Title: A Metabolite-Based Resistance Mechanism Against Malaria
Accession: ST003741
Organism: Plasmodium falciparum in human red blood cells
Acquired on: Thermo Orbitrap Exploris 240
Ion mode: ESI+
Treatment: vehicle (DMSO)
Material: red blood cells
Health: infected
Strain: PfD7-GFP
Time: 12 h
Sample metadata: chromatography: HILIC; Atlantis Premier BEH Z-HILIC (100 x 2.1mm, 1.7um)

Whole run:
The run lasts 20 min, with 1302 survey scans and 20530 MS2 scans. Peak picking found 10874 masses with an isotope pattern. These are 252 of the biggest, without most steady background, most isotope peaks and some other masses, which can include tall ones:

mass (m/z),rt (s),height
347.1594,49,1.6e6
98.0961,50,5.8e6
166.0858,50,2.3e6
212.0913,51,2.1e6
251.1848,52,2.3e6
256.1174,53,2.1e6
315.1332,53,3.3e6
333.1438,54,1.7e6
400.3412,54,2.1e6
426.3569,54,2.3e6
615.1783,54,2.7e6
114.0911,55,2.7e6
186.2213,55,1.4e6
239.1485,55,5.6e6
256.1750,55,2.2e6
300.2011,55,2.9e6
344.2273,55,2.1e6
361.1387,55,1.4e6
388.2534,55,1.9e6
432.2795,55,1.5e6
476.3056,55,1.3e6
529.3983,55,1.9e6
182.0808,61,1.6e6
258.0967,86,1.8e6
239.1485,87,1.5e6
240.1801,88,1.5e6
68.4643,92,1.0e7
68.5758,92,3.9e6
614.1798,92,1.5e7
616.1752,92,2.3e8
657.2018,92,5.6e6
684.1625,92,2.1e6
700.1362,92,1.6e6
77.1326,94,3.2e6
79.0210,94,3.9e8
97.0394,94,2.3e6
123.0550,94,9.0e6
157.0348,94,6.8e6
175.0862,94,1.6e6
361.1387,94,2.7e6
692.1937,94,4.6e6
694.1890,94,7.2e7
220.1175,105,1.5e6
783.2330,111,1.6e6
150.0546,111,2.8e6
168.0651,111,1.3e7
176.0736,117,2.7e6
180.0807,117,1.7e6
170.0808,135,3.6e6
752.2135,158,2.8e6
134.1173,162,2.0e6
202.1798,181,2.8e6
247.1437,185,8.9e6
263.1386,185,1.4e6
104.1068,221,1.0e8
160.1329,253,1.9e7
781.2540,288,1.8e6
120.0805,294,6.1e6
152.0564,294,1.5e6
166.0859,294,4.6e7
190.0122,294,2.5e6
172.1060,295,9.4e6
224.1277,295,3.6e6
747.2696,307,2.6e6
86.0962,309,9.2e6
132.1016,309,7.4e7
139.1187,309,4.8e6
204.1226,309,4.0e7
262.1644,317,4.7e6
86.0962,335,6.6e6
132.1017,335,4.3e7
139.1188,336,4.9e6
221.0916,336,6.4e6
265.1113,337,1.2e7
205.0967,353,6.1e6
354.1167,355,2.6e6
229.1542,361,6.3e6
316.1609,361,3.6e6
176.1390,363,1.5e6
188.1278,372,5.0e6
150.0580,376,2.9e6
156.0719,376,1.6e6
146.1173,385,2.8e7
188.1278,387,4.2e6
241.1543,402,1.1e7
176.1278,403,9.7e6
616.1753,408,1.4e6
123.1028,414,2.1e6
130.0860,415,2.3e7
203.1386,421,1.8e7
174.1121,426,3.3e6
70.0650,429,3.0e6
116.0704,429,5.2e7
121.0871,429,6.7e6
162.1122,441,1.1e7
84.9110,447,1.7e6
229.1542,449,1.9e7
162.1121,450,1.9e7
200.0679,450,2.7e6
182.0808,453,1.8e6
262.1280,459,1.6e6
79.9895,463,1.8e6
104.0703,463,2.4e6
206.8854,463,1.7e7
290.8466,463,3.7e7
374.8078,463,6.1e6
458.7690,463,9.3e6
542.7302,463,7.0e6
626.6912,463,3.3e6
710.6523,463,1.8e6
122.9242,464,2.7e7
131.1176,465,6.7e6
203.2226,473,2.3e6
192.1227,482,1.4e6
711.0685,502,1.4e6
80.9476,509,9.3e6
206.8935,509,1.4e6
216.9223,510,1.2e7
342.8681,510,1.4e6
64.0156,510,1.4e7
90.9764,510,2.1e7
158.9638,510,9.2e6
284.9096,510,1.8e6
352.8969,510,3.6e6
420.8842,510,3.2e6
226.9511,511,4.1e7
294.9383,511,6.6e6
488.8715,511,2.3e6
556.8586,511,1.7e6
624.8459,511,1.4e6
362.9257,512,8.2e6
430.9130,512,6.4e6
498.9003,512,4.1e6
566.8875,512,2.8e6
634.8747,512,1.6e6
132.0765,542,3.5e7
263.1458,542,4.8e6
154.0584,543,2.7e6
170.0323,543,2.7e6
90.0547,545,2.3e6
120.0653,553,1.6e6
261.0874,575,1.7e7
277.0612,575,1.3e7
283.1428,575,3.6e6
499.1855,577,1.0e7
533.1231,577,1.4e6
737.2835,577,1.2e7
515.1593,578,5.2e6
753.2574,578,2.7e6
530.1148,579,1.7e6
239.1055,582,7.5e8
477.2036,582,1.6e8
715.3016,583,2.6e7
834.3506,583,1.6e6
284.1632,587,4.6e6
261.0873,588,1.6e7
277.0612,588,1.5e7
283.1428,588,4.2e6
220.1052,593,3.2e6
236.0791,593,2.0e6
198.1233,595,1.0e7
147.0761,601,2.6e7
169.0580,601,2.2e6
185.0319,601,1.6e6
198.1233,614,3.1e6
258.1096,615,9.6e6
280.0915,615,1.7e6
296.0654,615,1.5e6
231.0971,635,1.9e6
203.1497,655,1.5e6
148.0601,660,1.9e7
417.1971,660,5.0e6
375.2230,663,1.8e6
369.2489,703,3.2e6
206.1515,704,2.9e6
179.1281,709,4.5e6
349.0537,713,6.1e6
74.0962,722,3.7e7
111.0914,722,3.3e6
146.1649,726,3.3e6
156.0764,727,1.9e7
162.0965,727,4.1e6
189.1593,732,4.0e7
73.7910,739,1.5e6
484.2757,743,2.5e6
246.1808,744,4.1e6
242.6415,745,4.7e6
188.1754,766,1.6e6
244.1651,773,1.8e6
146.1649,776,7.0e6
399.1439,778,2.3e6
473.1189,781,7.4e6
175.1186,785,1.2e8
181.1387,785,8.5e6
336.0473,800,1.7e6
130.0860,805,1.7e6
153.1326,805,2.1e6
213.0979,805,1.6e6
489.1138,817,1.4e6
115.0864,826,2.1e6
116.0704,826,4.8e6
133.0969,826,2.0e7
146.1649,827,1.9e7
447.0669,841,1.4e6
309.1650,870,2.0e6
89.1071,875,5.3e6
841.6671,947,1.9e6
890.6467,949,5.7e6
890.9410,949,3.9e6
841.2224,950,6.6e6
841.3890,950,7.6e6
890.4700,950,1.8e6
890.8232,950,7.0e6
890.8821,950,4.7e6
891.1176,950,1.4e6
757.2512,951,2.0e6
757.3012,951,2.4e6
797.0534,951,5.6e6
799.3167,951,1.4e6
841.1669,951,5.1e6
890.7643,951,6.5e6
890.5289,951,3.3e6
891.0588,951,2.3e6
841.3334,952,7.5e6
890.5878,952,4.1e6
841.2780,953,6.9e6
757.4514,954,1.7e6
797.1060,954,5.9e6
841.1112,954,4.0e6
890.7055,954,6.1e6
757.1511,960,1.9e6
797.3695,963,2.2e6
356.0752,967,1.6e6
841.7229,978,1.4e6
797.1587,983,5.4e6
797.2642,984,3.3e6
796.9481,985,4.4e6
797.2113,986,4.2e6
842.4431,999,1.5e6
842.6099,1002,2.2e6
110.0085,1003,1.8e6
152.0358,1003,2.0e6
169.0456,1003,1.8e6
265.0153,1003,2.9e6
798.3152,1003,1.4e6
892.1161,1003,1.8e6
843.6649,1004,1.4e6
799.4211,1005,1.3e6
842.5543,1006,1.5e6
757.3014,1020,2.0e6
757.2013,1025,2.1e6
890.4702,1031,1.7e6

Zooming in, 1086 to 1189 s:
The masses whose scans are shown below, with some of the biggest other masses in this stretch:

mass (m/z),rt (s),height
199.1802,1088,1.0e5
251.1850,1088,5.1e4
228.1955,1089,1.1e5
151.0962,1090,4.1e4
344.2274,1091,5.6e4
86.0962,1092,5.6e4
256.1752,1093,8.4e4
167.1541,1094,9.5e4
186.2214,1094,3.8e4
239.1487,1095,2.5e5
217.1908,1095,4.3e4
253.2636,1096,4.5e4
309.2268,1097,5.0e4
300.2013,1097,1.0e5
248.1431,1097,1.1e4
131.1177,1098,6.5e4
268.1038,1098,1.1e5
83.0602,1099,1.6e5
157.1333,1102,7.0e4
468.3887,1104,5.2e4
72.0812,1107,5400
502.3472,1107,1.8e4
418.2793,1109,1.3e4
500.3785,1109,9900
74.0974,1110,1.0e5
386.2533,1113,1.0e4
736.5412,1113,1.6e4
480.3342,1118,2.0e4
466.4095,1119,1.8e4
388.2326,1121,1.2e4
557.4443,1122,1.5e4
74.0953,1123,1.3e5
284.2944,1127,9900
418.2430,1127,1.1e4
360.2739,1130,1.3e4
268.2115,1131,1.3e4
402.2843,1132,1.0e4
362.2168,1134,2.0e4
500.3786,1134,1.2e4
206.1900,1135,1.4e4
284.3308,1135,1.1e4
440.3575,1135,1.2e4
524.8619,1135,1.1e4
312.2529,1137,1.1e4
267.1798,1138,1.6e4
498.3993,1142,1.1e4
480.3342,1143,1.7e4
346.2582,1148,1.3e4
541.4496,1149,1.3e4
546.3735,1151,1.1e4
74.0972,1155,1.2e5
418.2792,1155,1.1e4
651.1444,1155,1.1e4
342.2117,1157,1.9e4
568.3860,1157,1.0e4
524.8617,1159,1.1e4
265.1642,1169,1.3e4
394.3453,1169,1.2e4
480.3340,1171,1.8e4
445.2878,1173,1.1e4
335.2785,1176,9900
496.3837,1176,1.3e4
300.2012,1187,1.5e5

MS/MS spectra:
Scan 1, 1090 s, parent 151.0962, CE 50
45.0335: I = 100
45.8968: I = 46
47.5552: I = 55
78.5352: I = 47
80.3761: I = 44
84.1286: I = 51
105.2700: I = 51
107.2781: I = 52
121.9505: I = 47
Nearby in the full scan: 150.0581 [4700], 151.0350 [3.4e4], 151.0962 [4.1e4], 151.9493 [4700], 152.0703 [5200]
Composition C6H15O4+; not identified further. A better scan would help confirm this. Some main peaks are unassigned, so the spectrum may be mixed. The spectrum may be mixed.

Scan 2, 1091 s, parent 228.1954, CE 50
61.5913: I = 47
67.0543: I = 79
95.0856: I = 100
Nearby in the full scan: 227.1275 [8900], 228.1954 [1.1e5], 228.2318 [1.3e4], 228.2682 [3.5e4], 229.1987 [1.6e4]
Composition C13H26NO2+; not identified further. (p = 1.00).
Annotated peaks:
95.0856 = C7H11+ (loss of C6H15NO2)
67.0543 = C5H7+ (loss of C8H19NO2)

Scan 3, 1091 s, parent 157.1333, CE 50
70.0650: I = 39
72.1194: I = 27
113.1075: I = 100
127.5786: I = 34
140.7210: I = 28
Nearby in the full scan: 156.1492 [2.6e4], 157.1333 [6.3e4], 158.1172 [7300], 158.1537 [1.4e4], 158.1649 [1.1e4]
Ion C8H17N2O+, likely [M+H]+ of C8H16N2O; structure open. (p = 0.88).
Annotated peaks:
113.1075 = C6H13N2+ (loss of C2H4O)
70.0650 = C4H8N+ (loss of C4H9NO)

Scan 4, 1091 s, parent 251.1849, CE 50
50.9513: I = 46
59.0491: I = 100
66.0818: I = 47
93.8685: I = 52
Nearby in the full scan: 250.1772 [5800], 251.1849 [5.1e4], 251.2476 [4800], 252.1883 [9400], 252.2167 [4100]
Tentative composition C12H27O5+. A better scan would help confirm this. Some main peaks are unassigned, so the spectrum may be mixed.

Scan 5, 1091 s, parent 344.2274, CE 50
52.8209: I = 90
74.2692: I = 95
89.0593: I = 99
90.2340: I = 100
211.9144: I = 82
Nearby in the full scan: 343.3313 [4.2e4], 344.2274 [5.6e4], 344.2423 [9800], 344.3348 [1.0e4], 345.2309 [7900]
Tentative composition C14H34NO8+. A better scan would help confirm this. Some main peaks are unassigned, so the spectrum may be mixed.

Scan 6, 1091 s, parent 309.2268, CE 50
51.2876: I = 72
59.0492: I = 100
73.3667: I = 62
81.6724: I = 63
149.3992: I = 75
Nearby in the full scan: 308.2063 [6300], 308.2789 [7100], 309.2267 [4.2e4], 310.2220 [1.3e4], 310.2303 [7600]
Tentative composition C15H33O6+. A better scan would help confirm this. Some main peaks are unassigned, so the spectrum may be mixed.

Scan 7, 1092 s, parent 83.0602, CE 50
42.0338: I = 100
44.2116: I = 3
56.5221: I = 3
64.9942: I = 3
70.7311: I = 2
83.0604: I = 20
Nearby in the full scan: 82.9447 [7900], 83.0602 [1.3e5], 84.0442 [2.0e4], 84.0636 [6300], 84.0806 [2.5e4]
Composition C4H7N2+; not identified further. A better scan would help confirm this. (p = 0.97).
Annotated peaks:
83.0604 = precursor
42.0338 = C2H4N+ (loss of C2H3N)

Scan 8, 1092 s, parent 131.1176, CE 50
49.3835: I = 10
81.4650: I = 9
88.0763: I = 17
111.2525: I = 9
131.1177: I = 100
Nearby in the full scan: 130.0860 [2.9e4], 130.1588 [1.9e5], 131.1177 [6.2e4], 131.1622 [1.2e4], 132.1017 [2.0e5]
Composition C6H15N2O+; not identified further. A better scan would help confirm this.

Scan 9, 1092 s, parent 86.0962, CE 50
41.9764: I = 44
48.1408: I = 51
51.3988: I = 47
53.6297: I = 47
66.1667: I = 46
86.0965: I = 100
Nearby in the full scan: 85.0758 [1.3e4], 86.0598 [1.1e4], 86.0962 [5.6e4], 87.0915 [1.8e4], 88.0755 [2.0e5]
Composition C5H12N+; not identified further. A better scan would help confirm this. Some main peaks are unassigned, so the spectrum may be mixed.

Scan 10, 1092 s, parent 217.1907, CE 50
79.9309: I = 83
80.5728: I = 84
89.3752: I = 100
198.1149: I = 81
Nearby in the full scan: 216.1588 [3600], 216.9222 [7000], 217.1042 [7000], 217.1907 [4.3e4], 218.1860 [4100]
Composition C11H25N2O2+; not identified further. This ion alone may not settle the call. Some main peaks are unassigned, so the spectrum may be mixed.

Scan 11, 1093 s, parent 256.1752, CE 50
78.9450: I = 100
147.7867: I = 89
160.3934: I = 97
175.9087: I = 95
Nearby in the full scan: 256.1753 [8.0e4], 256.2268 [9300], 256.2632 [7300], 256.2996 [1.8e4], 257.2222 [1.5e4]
Tentative composition C10H26NO6+. This ion alone may not settle the call. Some main peaks are unassigned, so the spectrum may be mixed.

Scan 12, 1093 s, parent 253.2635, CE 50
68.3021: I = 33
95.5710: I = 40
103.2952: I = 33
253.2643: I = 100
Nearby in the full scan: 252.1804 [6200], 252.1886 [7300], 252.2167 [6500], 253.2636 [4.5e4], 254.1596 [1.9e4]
Tentative composition C16H33N2+. A better scan would help confirm this. Some main peaks are unassigned, so the spectrum may be mixed.

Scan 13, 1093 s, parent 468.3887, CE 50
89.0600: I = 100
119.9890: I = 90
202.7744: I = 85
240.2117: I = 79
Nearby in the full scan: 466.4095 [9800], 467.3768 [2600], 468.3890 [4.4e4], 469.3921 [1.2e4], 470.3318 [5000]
Tentative composition C24H54NO7+. A better scan would help confirm this. Some main peaks are unassigned, so the spectrum may be mixed.

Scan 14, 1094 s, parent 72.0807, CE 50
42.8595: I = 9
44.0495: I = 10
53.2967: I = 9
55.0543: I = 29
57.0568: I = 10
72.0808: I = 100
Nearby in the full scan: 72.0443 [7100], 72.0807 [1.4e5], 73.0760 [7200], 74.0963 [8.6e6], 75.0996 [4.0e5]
Ion C4H10N+, likely [M+H]+ of C4H9N; structure open. (p = 0.91).
Structure candidates, most likely first:
Pyrrolidine, C1CCNC1 as [M+H]+: 12%
1-amino-2-methylpropan-2-ol, CC(C)(O)CN as [M+H-H2O]+: 5%
none of these: 83%
Annotated peaks:
72.0808 = precursor
55.0543 = C4H7+ (loss of NH3)
44.0495 = C2H6N+ (loss of C2H4)

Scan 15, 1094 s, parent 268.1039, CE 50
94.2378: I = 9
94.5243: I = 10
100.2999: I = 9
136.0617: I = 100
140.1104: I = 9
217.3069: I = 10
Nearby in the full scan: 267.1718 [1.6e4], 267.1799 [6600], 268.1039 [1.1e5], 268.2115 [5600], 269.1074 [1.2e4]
Composition C10H14N5O4+; not identified further. A better scan would help confirm this. (p = 0.94).
Structure candidates for C10H13N5O4 [M+H]+, most likely first:
2-(hydroxymethyl)-5-(2-imino-1H-purin-9-yl)oxolane-3,4-diol, N=c1nc2c(c[nH]1)ncn2C1OC(CO)C(O)C1O: 13%
2-(6-aminopurin-9-yl)oxane-3,4,5-triol, Nc1ncnc2c1ncn2C1OCC(O)C(O)C1O: 4%
Adenosine, Nc1ncnc2c1ncn2C1OC(CO)C(O)C1O: 4%
none of these: 79%
Annotated peaks:
136.0617 = C5H6N5+ (loss of C5H8O4)

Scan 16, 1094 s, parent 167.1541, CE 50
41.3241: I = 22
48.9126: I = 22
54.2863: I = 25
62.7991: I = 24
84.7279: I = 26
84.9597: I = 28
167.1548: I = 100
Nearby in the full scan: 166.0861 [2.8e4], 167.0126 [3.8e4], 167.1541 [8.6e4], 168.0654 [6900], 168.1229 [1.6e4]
Tentative composition C10H19N2+. A better scan would help confirm this. Some main peaks are unassigned, so the spectrum may be mixed.

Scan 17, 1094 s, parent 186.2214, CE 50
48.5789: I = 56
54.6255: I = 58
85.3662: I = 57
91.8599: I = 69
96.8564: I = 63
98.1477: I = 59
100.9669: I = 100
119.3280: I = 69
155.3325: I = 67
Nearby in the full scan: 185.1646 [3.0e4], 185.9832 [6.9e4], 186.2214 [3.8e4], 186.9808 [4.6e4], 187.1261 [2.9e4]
Tentative composition C12H28N+. Some main peaks are unassigned, so the spectrum may be mixed. The spectrum may be mixed.

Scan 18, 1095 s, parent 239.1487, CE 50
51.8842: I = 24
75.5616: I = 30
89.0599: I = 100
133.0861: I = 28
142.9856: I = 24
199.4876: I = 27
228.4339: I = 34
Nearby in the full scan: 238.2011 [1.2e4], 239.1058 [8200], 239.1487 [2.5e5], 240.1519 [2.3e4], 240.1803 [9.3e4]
Composition C10H23O6+; not identified further. Some main peaks are unassigned, so the spectrum may be mixed.

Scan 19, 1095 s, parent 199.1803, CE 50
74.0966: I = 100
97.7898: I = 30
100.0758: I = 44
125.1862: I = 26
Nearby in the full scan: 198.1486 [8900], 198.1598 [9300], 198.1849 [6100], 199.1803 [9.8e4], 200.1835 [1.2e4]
Ion C11H23N2O+, likely [M+H]+ of C11H22N2O; structure open. (p = 0.89). Likely class: Organic carbonic acids and derivatives.
Structure candidates for C11H22N2O [M+H]+, most likely first:
3-cyclohexyl-1,1-diethylurea, CCN(CC)C(=O)NC1CCCCC1: 22%
none of these: 78%
Annotated peaks:
100.0758 = C5H10NO+ (loss of C6H13N)
74.0966 = C4H12N+ (loss of C7H11NO)

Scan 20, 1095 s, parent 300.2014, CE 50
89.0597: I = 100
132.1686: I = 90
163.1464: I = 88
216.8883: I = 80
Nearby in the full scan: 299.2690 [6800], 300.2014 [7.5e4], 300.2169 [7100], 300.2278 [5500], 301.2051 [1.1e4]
Composition C12H30NO7+; not identified further. A better scan would help confirm this. Some main peaks are unassigned, so the spectrum may be mixed.

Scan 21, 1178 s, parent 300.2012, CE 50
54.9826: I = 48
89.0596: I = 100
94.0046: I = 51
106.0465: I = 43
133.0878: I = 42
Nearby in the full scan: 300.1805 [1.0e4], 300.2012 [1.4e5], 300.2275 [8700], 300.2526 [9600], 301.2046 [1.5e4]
Composition C12H30NO7+; not identified further. This ion alone may not settle the call. (p = 0.90).
Annotated peaks:
89.0596 = C4H9O2+

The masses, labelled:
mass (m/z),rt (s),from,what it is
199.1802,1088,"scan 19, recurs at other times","probably C11H22N2O [M+H]+ (perhaps background, or a peak's tail)"
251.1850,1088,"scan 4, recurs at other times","tentatively C12H27O5+ (the spectrum may be mixed) (perhaps background, or a peak's tail)"
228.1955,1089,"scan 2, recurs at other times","C13H26NO2+ (perhaps background, or a peak's tail)"
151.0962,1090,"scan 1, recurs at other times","probably C6H15O4+ (the spectrum may be mixed) (perhaps background, or a peak's tail)"
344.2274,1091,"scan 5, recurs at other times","tentatively C14H34NO8+ (the spectrum may be mixed) (perhaps background, or a peak's tail)"
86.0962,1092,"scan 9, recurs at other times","probably C5H12N+ (the spectrum may be mixed) (perhaps background, or a peak's tail)"
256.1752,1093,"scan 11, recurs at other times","tentatively C10H26NO6+ (the spectrum may be mixed) (perhaps background, or a peak's tail)"
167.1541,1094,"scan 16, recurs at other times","tentatively C10H19N2+ (the spectrum may be mixed) (perhaps background, or a peak's tail)"
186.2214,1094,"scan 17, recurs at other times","tentatively C12H28N+ (the spectrum may be mixed) (perhaps background, or a peak's tail)"
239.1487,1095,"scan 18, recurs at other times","probably C10H23O6+ (the spectrum may be mixed) (perhaps background, or a peak's tail)"
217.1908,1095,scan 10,probably C11H25N2O2+ (the spectrum may be mixed)
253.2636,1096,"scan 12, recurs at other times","tentatively C16H33N2+ (the spectrum may be mixed) (perhaps background, or a peak's tail)"
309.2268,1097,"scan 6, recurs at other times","tentatively C15H33O6+ (the spectrum may be mixed) (perhaps background, or a peak's tail)"
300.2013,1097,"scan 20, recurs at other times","probably C12H30NO7+ (the spectrum may be mixed) (perhaps background, or a peak's tail)"
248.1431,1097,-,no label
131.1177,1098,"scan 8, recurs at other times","probably C6H15N2O+ (perhaps background, or a peak's tail)"
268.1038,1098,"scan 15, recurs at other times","probably C10H14N5O4+ (perhaps background, or a peak's tail)"
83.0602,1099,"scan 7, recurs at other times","probably C4H7N2+ (perhaps background, or a peak's tail)"
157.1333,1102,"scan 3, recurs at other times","probably C8H16N2O [M+H]+ (perhaps background, or a peak's tail)"
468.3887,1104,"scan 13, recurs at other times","tentatively C24H54NO7+ (the spectrum may be mixed) (perhaps background, or a peak's tail)"
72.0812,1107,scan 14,probably C4H9N [M+H]+
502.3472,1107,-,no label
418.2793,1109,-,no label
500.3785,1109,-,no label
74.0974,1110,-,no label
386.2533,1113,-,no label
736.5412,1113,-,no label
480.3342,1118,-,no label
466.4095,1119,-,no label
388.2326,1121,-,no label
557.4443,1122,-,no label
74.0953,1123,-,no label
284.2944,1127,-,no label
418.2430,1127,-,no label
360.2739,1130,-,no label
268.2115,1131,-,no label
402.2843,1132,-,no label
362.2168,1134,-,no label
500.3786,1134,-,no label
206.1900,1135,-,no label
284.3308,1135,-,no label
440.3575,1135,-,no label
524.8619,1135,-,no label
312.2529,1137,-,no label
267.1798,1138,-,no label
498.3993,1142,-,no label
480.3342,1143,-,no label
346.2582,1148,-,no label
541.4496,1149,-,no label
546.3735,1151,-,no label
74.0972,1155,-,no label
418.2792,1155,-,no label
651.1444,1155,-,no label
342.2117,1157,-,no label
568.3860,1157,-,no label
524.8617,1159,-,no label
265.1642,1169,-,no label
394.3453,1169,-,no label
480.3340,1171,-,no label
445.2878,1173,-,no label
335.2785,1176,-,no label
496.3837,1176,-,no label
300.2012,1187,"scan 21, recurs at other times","probably C12H30NO7+ (perhaps background, or a peak's tail)"